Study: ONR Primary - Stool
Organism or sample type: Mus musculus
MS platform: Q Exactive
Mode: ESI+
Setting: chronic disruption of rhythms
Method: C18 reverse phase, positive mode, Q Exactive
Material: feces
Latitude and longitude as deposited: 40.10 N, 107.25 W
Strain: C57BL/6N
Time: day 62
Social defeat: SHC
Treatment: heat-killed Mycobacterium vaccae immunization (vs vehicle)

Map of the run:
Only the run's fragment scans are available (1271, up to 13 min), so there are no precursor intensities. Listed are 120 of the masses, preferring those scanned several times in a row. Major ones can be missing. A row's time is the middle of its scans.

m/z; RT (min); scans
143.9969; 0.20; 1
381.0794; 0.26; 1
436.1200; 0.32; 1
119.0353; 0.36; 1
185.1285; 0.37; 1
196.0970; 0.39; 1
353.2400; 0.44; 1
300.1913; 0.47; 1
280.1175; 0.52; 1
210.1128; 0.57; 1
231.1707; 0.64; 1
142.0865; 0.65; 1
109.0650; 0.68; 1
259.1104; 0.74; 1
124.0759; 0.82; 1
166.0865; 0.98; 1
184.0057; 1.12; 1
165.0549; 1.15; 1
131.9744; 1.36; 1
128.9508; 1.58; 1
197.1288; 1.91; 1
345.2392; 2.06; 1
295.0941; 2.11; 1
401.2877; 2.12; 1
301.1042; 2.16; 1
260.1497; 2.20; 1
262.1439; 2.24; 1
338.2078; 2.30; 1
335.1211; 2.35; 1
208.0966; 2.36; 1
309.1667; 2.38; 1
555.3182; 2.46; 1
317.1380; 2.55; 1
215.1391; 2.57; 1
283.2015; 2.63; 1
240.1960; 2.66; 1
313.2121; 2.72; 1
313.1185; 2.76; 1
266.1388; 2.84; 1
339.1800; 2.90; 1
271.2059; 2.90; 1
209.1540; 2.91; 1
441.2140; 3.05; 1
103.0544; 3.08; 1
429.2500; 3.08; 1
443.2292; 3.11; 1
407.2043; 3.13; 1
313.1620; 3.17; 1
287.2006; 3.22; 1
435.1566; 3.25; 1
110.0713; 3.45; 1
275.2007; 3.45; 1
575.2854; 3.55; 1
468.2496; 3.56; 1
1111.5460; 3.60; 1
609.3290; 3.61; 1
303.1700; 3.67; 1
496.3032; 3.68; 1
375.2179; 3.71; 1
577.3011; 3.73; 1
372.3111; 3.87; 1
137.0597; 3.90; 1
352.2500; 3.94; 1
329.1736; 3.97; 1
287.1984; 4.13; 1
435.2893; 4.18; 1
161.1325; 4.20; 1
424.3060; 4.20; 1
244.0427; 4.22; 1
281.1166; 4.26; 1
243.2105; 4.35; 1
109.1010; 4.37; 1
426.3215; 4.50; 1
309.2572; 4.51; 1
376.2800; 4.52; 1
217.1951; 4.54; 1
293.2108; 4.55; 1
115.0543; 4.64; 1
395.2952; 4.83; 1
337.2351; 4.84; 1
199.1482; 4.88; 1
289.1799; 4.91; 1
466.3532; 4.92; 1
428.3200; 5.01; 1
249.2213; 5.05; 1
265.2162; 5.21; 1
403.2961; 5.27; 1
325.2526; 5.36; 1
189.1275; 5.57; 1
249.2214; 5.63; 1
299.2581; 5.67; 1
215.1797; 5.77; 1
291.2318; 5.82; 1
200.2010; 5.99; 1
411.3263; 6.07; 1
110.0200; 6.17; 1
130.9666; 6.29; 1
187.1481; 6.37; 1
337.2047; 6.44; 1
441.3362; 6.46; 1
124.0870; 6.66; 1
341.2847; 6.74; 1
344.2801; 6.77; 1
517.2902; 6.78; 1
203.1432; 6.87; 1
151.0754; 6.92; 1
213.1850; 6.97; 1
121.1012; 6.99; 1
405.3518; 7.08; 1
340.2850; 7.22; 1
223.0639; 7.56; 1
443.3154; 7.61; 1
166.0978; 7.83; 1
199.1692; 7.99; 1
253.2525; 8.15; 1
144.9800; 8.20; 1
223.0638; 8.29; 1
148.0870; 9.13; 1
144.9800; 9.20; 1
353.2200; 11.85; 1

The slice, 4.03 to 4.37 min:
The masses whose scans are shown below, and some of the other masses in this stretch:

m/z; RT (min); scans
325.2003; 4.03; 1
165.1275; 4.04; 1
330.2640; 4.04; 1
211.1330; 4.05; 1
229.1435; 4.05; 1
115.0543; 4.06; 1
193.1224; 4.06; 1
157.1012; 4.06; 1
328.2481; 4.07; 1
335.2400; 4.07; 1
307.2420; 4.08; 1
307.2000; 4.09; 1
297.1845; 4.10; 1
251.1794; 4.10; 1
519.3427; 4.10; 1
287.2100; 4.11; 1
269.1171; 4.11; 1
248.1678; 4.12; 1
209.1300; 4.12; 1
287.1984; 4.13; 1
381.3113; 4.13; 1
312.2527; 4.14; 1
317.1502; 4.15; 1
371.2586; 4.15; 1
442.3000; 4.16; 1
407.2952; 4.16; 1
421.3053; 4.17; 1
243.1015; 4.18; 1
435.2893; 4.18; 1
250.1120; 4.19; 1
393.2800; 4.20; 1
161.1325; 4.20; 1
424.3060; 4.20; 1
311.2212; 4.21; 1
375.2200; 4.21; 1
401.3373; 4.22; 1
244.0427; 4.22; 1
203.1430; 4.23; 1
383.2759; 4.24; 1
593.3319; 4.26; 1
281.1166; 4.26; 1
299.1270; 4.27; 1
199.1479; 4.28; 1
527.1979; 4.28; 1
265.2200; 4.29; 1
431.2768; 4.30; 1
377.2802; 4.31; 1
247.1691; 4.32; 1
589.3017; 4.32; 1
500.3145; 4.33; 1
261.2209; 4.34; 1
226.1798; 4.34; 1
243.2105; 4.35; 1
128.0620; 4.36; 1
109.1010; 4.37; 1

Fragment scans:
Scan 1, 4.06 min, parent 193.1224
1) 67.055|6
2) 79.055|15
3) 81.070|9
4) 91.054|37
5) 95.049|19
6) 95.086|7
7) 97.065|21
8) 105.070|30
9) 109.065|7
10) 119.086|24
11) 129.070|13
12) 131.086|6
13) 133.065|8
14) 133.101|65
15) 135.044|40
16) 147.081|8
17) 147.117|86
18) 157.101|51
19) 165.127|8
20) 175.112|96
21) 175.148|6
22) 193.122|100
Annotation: Composition C12H17O2+; not identified further. (p = 1.00).
Annotated peaks: 193.122 = precursor; 175.112 = C12H15O+ (H2O lost); 165.127 = C11H17O+ (CO lost); 157.101 = C12H13+ (2 H2O lost); 147.117 = C11H15+ (CH2O2 lost); 147.081 = C10H11O+ (C2H6O lost); 135.044 = C8H7O2+ (C4H10 lost); 133.101 = C10H13+ (C2H4O2 lost); 133.065 = C9H9O+ (C3H8O lost); 131.086 = C10H11+ (C2H6O2 lost); 129.070 = C10H9+; 119.086 = C9H11+ (C3H6O2 lost); 109.065 = C7H9O+ (C5H8O lost); 105.070 = C8H9+ (C4H8O2 lost); 97.065 = C6H9O+ (C6H8O lost); 95.086 = C7H11+ (C5H6O2 lost); 95.049 = C6H7O+ (C6H10O lost); 91.054 = C7H7+; 81.070 = C6H9+; 79.055 = C6H7+; 67.055 = C5H7+

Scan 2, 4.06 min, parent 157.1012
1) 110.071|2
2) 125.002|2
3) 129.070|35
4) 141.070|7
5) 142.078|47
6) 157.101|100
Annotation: Composition C12H13+; not identified further. (p = 1.00).
Annotated peaks: 157.101 = precursor; 142.078 = C11H10+•; 141.070 = C11H9+ (CH4 lost); 129.070 = C10H9+ (C2H4 lost)

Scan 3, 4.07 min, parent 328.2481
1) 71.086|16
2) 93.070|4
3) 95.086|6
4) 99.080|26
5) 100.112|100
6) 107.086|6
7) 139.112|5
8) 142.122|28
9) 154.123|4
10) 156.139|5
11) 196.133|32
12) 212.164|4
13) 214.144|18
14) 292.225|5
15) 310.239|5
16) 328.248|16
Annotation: Composition C18H34NO4+; not identified further. (p = 0.99).
Annotated peaks: 328.248 = precursor; 310.239 = C18H32NO3+ (H2O lost); 214.144 = C11H20NO3+; 212.164 = C12H22NO2+; 196.133 = C11H18NO2+; 156.139 = C9H18NO+; 154.123 = C9H16NO+; 142.122 = C8H16NO+; 139.112 = C9H15O+; 107.086 = C8H11+; 100.112 = C6H14N+; 99.080 = C6H11O+; 95.086 = C7H11+; 93.070 = C7H9+; 71.086 = C5H11+

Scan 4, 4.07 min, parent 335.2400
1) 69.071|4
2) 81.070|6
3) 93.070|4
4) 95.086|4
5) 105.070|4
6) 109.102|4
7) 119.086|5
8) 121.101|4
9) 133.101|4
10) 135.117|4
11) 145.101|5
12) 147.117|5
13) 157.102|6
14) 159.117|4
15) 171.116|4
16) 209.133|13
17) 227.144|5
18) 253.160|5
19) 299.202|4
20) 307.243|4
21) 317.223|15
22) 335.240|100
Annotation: Fragments with one fitting formula: 159.117 C12H15+, 147.117 C11H15+, 145.101 C11H13+, 135.117 C10H15+, 133.101 C10H13+, 121.101 C9H13+, 119.086 C9H11+, 109.102 C8H13+, 105.070 C8H9+, 95.086 C7H11+, 93.070 C7H9+, 81.070 C6H9+, 69.071 C5H9+.

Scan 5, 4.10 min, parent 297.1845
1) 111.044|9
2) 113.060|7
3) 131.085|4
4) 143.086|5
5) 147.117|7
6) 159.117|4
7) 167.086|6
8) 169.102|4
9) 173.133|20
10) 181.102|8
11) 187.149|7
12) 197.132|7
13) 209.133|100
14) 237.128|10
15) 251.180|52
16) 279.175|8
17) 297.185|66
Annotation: Likely formula C20H24O2 ([M+H]+, ion C20H25O2+). (p = 0.95).
Candidates for C20H24O2 [M+H]+, with the chance of each: CC(C)c1ccc2c(c1)CCC1C3=C(CCC21C)C(=O)OC3 (0.44); other (0.56)
Annotated peaks: 297.185 = precursor; 279.175 = C20H23O+ (H2O lost); 251.180 = C19H23+ (CH2O2 lost); 237.128 = C17H17O+ (C3H8O lost); 209.133 = C16H17+ (C4H8O2 lost); 197.132 = C15H17+; 187.149 = C14H19+; 181.102 = C14H13+; 173.133 = C13H17+; 169.102 = C13H13+; 167.086 = C13H11+; 159.117 = C12H15+; 147.117 = C11H15+; 143.086 = C11H11+; 131.085 = C10H11+; 113.060 = C6H9O2+; 111.044 = C6H7O2+

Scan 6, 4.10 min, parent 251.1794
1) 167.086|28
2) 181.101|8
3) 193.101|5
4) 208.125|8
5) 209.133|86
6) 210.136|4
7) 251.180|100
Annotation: Composition C19H23+; not identified further. (p = 1.00).
Annotated peaks: 251.180 = precursor; 209.133 = C16H17+ (C3H6 lost); 193.101 = C15H13+ (C4H10 lost); 181.101 = C14H13+ (C5H10 lost); 167.086 = C13H11+ (C6H12 lost)

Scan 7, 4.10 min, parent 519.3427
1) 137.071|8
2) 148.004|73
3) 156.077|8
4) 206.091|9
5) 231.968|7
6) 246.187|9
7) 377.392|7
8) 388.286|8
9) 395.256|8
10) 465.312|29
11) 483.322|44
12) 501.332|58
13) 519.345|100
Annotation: Tentative composition C29H47N2O6+. (p = 0.75).
Annotated peaks: 519.345 = precursor; 501.332 = C29H45N2O5+ (H2O lost); 483.322 = C29H43N2O4+ (2 H2O lost); 465.312 = C29H41N2O3+ (3 H2O lost); 395.256 = C21H35N2O5+; 388.286 = C24H38NO3+; 137.071 = C7H9N2O+

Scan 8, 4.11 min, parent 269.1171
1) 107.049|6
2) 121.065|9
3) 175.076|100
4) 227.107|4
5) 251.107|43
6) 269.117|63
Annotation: Composition C17H17O3+; not identified further. (p = 1.00).
Annotated peaks: 269.117 = precursor; 251.107 = C17H15O2+ (H2O lost); 227.107 = C15H15O2+ (C2H2O lost); 175.076 = C11H11O2+ (C6H6O lost); 121.065 = C8H9O+; 107.049 = C7H7O+

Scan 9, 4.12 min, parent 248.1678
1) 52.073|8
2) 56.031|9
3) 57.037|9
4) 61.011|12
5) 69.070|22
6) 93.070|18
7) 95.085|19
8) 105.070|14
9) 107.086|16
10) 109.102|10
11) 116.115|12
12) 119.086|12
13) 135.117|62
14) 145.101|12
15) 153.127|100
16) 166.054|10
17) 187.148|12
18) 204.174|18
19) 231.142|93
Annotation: Composition C12H26NO2S+; not identified further. (p = 0.98).
Annotated peaks: 231.142 = C12H23O2S+ (NH3 lost); 153.127 = C10H17O+; 135.117 = C10H15+; 119.086 = C9H11+; 109.102 = C8H13+; 107.086 = C8H11+; 105.070 = C8H9+; 95.085 = C7H11+; 93.070 = C7H9+; 69.070 = C5H9+; 61.011 = C2H5S+

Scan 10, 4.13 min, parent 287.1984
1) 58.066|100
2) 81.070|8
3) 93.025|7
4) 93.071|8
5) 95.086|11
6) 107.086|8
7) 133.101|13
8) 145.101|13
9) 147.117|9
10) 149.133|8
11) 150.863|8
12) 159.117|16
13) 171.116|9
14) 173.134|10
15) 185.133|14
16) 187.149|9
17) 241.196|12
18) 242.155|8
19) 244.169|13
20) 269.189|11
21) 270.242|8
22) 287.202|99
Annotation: Neutral losses: H2O to 269.189. Fragments with one fitting formula: 149.133 C11H17+, 147.117 C11H15+, 133.101 C10H13+, 107.086 C8H11+, 95.086 C7H11+, 93.071 C7H9+, 81.070 C6H9+, 58.066 C3H8N+.

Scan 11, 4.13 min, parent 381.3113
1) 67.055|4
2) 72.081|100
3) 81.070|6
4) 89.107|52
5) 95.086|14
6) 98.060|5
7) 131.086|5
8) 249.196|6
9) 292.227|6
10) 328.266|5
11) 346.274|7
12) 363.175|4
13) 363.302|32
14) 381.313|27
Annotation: Likely formula C22H40N2O3 ([M+H]+, ion C22H41N2O3+). (p = 0.80).
Candidates for C22H40N2O3 [M+H]+, with the chance of each: CCCCCC(O)C=CC1CCC(=O)C1CCCCC(=O)NCCCCN (in silico) (0.11); other (0.89)
Annotated peaks: 381.313 = precursor; 363.302 = C22H39N2O2+ (H2O lost); 346.274 = C22H36NO2+ (H2O + NH3 lost); 292.227 = C18H30NO2+ (C4H11NO lost); 249.196 = C15H25N2O+; 131.086 = C10H11+; 98.060 = C5H8NO+; 95.086 = C7H11+; 89.107 = C4H13N2+; 81.070 = C6H9+; 72.081 = C4H10N+; 67.055 = C5H7+

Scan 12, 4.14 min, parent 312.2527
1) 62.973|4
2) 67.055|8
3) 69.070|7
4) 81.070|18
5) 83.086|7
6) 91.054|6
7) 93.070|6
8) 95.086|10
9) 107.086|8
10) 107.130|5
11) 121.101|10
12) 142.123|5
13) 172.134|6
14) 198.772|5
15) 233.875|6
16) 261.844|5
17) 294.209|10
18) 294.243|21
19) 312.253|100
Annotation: Composition C18H34NO3+; not identified further. (p = 0.94).
Annotated peaks: 312.253 = precursor; 294.243 = C18H32NO2+ (H2O lost); 172.134 = C9H18NO2+; 142.123 = C8H16NO+; 121.101 = C9H13+; 107.086 = C8H11+; 95.086 = C7H11+; 93.070 = C7H9+; 91.054 = C7H7+; 83.086 = C6H11+; 81.070 = C6H9+; 69.070 = C5H9+; 67.055 = C5H7+

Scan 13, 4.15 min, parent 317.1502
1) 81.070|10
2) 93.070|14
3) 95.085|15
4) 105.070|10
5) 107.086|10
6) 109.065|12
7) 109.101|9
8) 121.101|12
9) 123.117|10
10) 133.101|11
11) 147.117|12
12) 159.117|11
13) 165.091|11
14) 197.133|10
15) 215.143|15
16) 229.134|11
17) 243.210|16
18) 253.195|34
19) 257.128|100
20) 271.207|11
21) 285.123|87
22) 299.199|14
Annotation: Tentative composition C17H21N2O4+. (p = 0.70).
Annotated peaks: 285.123 = C16H17N2O3+ (CH4O lost); 257.128 = C15H17N2O2+ (C2H4O2 lost); 229.134 = C14H17N2O+ (C3H4O3 lost); 215.143 = C15H19O+; 197.133 = C15H17+; 165.091 = C10H13O2+; 159.117 = C12H15+; 147.117 = C11H15+; 133.101 = C10H13+; 123.117 = C9H15+; 121.101 = C9H13+; 109.101 = C8H13+; 109.065 = C7H9O+; 107.086 = C8H11+; 105.070 = C8H9+; 95.085 = C7H11+; 93.070 = C7H9+; 81.070 = C6H9+

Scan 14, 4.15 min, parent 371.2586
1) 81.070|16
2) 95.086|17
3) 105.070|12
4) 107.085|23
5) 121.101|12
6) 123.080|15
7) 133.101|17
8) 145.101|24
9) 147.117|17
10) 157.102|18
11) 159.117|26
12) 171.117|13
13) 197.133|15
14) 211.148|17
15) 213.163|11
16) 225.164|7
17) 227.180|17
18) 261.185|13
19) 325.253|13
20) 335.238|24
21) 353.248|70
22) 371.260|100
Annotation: Composition C24H35O3+; not identified further. (p = 1.00). Likely class: Steroids and steroid derivatives. Possibly formed in the source.
Annotated peaks: 371.260 = precursor; 353.248 = C24H33O2+ (H2O lost); 335.238 = C24H31O+ (2 H2O lost); 325.253 = C23H33O+ (CH2O2 lost); 261.185 = C17H25O2+; 227.180 = C17H23+; 225.164 = C17H21+; 211.148 = C16H19+; 197.133 = C15H17+; 171.117 = C13H15+; 159.117 = C12H15+; 157.102 = C12H13+; 147.117 = C11H15+; 145.101 = C11H13+; 133.101 = C10H13+; 123.080 = C8H11O+; 121.101 = C9H13+; 107.085 = C8H11+; 105.070 = C8H9+; 95.086 = C7H11+; 81.070 = C6H9+

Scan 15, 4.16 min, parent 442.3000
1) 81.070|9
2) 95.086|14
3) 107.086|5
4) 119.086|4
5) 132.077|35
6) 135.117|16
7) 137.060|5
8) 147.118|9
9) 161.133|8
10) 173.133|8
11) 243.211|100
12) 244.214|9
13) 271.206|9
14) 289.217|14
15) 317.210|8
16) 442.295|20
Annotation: Fragments with one fitting formula: 173.133 C13H17+, 161.133 C12H17+, 147.118 C11H15+, 135.117 C10H15+, 107.086 C8H11+, 95.086 C7H11+, 81.070 C6H9+.

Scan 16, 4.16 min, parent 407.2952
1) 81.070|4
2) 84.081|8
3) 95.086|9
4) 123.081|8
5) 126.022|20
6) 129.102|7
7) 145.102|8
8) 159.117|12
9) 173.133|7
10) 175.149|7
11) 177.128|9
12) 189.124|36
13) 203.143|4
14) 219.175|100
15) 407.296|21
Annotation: Tentative composition C28H39O2+. This ion alone may not settle the call. (p = 0.75).
Annotated peaks: 407.296 = precursor; 219.175 = C15H23O+; 203.143 = C14H19O+; 177.128 = C12H17O+; 175.149 = C13H19+; 173.133 = C13H17+; 159.117 = C12H15+; 145.102 = C11H13+; 123.081 = C8H11O+; 95.086 = C7H11+; 81.070 = C6H9+

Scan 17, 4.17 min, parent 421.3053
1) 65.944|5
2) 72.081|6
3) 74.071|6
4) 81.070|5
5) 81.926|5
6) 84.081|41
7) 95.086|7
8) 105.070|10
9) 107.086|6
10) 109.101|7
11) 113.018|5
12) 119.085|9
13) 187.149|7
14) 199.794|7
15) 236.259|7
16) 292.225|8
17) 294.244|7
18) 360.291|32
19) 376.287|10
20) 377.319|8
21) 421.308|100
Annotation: Tentative composition C24H41N2O4+. This scan alone may not settle the call. (p = 0.74).
Annotated peaks: 421.308 = precursor; 360.291 = C23H38NO2+ (CH3NO2 lost); 294.244 = C18H32NO2+; 119.085 = C9H11+; 109.101 = C8H13+; 107.086 = C8H11+; 105.070 = C8H9+; 95.086 = C7H11+; 84.081 = C5H10N+; 81.070 = C6H9+; 72.081 = C4H10N+

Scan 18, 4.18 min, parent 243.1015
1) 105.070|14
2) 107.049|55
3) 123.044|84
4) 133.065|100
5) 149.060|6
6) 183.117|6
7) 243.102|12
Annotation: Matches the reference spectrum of Equol. Formula C15H14O3, ion [M+H]+, structure Oc1ccc(C2COc3cc(O)ccc3C2)cc1. Belongs to Phenylpropanoids and polyketides > Isoflavonoids.
Annotated peaks: 243.102 = precursor; 149.060 = C9H9O2+ from *C1COc2cc(O)ccc2C1; 133.065 = C9H9O+; 123.044 = C7H7O2+; 107.049 = C7H7O+ hydroxybenzyl; 105.070 = C8H9+

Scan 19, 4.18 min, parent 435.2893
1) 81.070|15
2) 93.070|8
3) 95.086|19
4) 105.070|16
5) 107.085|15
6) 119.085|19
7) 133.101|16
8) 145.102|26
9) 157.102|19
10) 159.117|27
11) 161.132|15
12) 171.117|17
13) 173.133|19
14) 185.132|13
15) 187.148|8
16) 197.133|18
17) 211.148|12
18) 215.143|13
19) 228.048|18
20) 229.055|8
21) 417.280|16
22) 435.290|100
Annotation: Composition C29H39O3+; not identified further. (p = 0.99).
Annotated peaks: 435.290 = precursor; 417.280 = C29H37O2+ (H2O lost); 215.143 = C15H19O+; 211.148 = C16H19+; 197.133 = C15H17+; 187.148 = C14H19+; 185.132 = C14H17+; 173.133 = C13H17+; 171.117 = C13H15+; 161.132 = C12H17+; 159.117 = C12H15+; 157.102 = C12H13+; 145.102 = C11H13+; 133.101 = C10H13+; 119.085 = C9H11+; 107.085 = C8H11+; 105.070 = C8H9+; 95.086 = C7H11+; 93.070 = C7H9+; 81.070 = C6H9+

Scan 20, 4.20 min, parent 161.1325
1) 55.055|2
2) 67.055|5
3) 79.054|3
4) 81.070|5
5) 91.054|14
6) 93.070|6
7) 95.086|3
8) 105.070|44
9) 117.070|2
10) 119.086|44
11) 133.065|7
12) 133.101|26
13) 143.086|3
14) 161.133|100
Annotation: Composition C12H17+; not identified further. (p = 0.99).
Annotated peaks: 161.133 = precursor; 133.101 = C10H13+ (C2H4 lost); 119.086 = C9H11+ (C3H6 lost); 117.070 = C9H9+ (C3H8 lost); 105.070 = C8H9+ (C4H8 lost); 95.086 = C7H11+ (C5H6 lost); 93.070 = C7H9+ (C5H8 lost); 91.054 = C7H7+ (C5H10 lost); 81.070 = C6H9+ (C6H8 lost); 79.054 = C6H7+ (C6H10 lost); 67.055 = C5H7+ (C7H10 lost); 55.055 = C4H7+

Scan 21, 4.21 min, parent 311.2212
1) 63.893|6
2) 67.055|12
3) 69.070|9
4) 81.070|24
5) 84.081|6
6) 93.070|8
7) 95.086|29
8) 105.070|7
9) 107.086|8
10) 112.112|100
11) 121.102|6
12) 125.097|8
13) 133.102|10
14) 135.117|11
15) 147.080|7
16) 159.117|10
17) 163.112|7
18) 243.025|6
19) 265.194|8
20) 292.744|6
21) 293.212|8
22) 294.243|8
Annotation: Tentative composition C18H31O4+. This scan alone may not settle the call.

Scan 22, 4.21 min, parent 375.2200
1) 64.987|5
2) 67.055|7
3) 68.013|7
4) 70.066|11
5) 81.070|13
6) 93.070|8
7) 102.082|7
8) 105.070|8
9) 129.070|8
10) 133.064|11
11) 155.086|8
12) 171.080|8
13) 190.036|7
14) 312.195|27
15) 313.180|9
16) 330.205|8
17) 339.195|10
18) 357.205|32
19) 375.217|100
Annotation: Fragments with one fitting formula: 155.086 C12H11+, 129.070 C10H9+, 105.070 C8H9+, 93.070 C7H9+, 81.070 C6H9+, 70.066 C4H8N+, 68.013 C3H2NO+, 67.055 C5H7+. Commonly read as 70.066 (proline immonium), though other structures fit.

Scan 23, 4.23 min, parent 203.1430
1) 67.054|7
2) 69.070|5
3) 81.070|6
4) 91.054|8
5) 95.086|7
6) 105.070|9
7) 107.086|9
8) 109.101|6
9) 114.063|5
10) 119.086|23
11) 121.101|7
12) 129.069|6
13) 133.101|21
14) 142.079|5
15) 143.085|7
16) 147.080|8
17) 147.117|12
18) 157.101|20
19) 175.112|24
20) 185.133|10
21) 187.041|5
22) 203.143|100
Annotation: Composition C14H19O+; not identified further. (p = 0.99).
Annotated peaks: 203.143 = precursor; 185.133 = C14H17+ (H2O lost); 175.112 = C12H15O+ (C2H4 lost); 157.101 = C12H13+ (C2H6O lost); 147.117 = C11H15+ (C3H4O lost); 147.080 = C10H11O+ (C4H8 lost); 143.085 = C11H11+ (C3H8O lost); 142.079 = C11H10+•; 133.101 = C10H13+ (C4H6O lost); 129.069 = C10H9+ (C4H10O lost); 121.101 = C9H13+ (C5H6O lost); 119.086 = C9H11+ (C5H8O lost); 109.101 = C8H13+ (C6H6O lost); 107.086 = C8H11+ (C6H8O lost); 105.070 = C8H9+ (C6H10O lost); 95.086 = C7H11+; 91.054 = C7H7+; 81.070 = C6H9+; 69.070 = C5H9+; 67.054 = C5H7+

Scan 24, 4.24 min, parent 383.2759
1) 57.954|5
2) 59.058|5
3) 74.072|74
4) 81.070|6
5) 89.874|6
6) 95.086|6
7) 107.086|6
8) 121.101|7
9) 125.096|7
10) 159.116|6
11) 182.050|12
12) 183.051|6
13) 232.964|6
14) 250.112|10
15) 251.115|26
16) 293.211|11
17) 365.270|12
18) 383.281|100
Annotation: Fragments with one fitting formula: 125.096 C8H13O+, 121.101 C9H13+, 107.086 C8H11+, 95.086 C7H11+, 81.070 C6H9+, 74.072 C2H8N3+.

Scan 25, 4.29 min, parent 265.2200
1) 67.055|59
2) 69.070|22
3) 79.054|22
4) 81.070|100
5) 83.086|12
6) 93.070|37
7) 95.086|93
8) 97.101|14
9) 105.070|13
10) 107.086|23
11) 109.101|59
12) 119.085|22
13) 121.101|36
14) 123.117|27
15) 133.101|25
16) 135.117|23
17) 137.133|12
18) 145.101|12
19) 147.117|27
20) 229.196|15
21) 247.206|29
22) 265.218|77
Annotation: Not annotated.

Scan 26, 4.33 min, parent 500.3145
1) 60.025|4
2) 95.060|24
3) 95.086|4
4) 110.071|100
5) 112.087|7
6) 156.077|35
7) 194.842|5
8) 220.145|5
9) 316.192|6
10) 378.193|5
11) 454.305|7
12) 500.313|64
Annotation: Fragments with one fitting formula: 156.077 C6H10N3O2+, 112.087 C5H10N3+, 110.071 C5H8N3+, 95.060 C5H7N2+. Commonly read as 110.071 (histidine immonium), though other structures fit.

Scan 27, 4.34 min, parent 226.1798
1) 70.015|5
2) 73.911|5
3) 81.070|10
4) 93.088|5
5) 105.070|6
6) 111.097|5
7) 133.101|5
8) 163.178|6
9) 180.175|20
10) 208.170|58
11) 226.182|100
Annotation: Tentative formulas, best first: C13H24NO2+ 0.93. The first would be C13H23NO2 as [M+H]+. Under C13H24NO2+: fragment formulas: 208.170 C13H22NO+, 180.175 C12H22N+, 133.101 C10H13+, 105.070 C8H9+, 81.070 C6H9+. Neutral losses: H2O to 208.170, CH2O2 to 180.175.

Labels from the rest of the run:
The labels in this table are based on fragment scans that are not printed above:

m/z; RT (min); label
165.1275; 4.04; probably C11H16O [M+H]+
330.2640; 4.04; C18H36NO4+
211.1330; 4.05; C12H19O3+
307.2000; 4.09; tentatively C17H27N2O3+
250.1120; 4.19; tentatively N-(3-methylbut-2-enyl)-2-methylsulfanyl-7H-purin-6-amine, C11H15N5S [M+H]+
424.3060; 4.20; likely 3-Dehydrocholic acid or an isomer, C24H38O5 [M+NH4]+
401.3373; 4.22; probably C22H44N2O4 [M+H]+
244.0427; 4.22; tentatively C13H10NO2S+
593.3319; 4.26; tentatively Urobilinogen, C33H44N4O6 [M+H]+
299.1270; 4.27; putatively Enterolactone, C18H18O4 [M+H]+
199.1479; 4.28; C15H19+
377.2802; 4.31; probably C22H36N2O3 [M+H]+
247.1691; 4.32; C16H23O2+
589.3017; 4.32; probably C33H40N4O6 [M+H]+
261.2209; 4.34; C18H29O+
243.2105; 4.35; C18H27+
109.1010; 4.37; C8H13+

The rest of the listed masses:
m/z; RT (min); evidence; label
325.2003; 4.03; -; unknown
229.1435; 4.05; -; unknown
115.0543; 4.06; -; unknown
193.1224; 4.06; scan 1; C12H17O2+
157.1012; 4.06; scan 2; C12H13+
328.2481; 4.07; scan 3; C18H34NO4+
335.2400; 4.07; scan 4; unknown
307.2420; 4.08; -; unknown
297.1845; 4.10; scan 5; probably C20H24O2 [M+H]+
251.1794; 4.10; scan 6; C19H23+
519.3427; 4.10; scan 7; tentatively C29H47N2O6+
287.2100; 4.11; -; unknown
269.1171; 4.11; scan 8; C17H17O3+
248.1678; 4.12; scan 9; C12H26NO2S+
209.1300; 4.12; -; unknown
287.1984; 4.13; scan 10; unknown
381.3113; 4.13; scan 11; probably C22H40N2O3 [M+H]+
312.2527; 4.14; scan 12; C18H34NO3+
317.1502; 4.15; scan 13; tentatively C17H21N2O4+
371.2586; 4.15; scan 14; C24H35O3+
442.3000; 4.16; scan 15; unknown
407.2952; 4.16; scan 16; tentatively C28H39O2+
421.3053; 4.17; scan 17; tentatively C24H41N2O4+
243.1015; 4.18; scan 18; putatively Equol, C15H14O3 [M+H]+
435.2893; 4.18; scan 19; C29H39O3+
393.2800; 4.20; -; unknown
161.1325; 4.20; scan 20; C12H17+
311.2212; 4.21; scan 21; tentatively C18H31O4+
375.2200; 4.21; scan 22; unknown
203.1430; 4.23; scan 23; C14H19O+
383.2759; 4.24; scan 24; unknown
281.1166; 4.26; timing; probably [M+H-H2O]+ of the molecule that gives 299.1270 (putatively Enterolactone)
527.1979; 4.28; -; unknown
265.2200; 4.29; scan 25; unknown
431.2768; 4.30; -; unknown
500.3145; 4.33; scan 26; unknown
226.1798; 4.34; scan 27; unknown
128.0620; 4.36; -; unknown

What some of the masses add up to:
- At 4.27 min, 2 masses probably come from one molecule, putatively Enterolactone (C18H18O4): 299.1270 [M+H]+ and 281.1166 [M+H-H2O]+.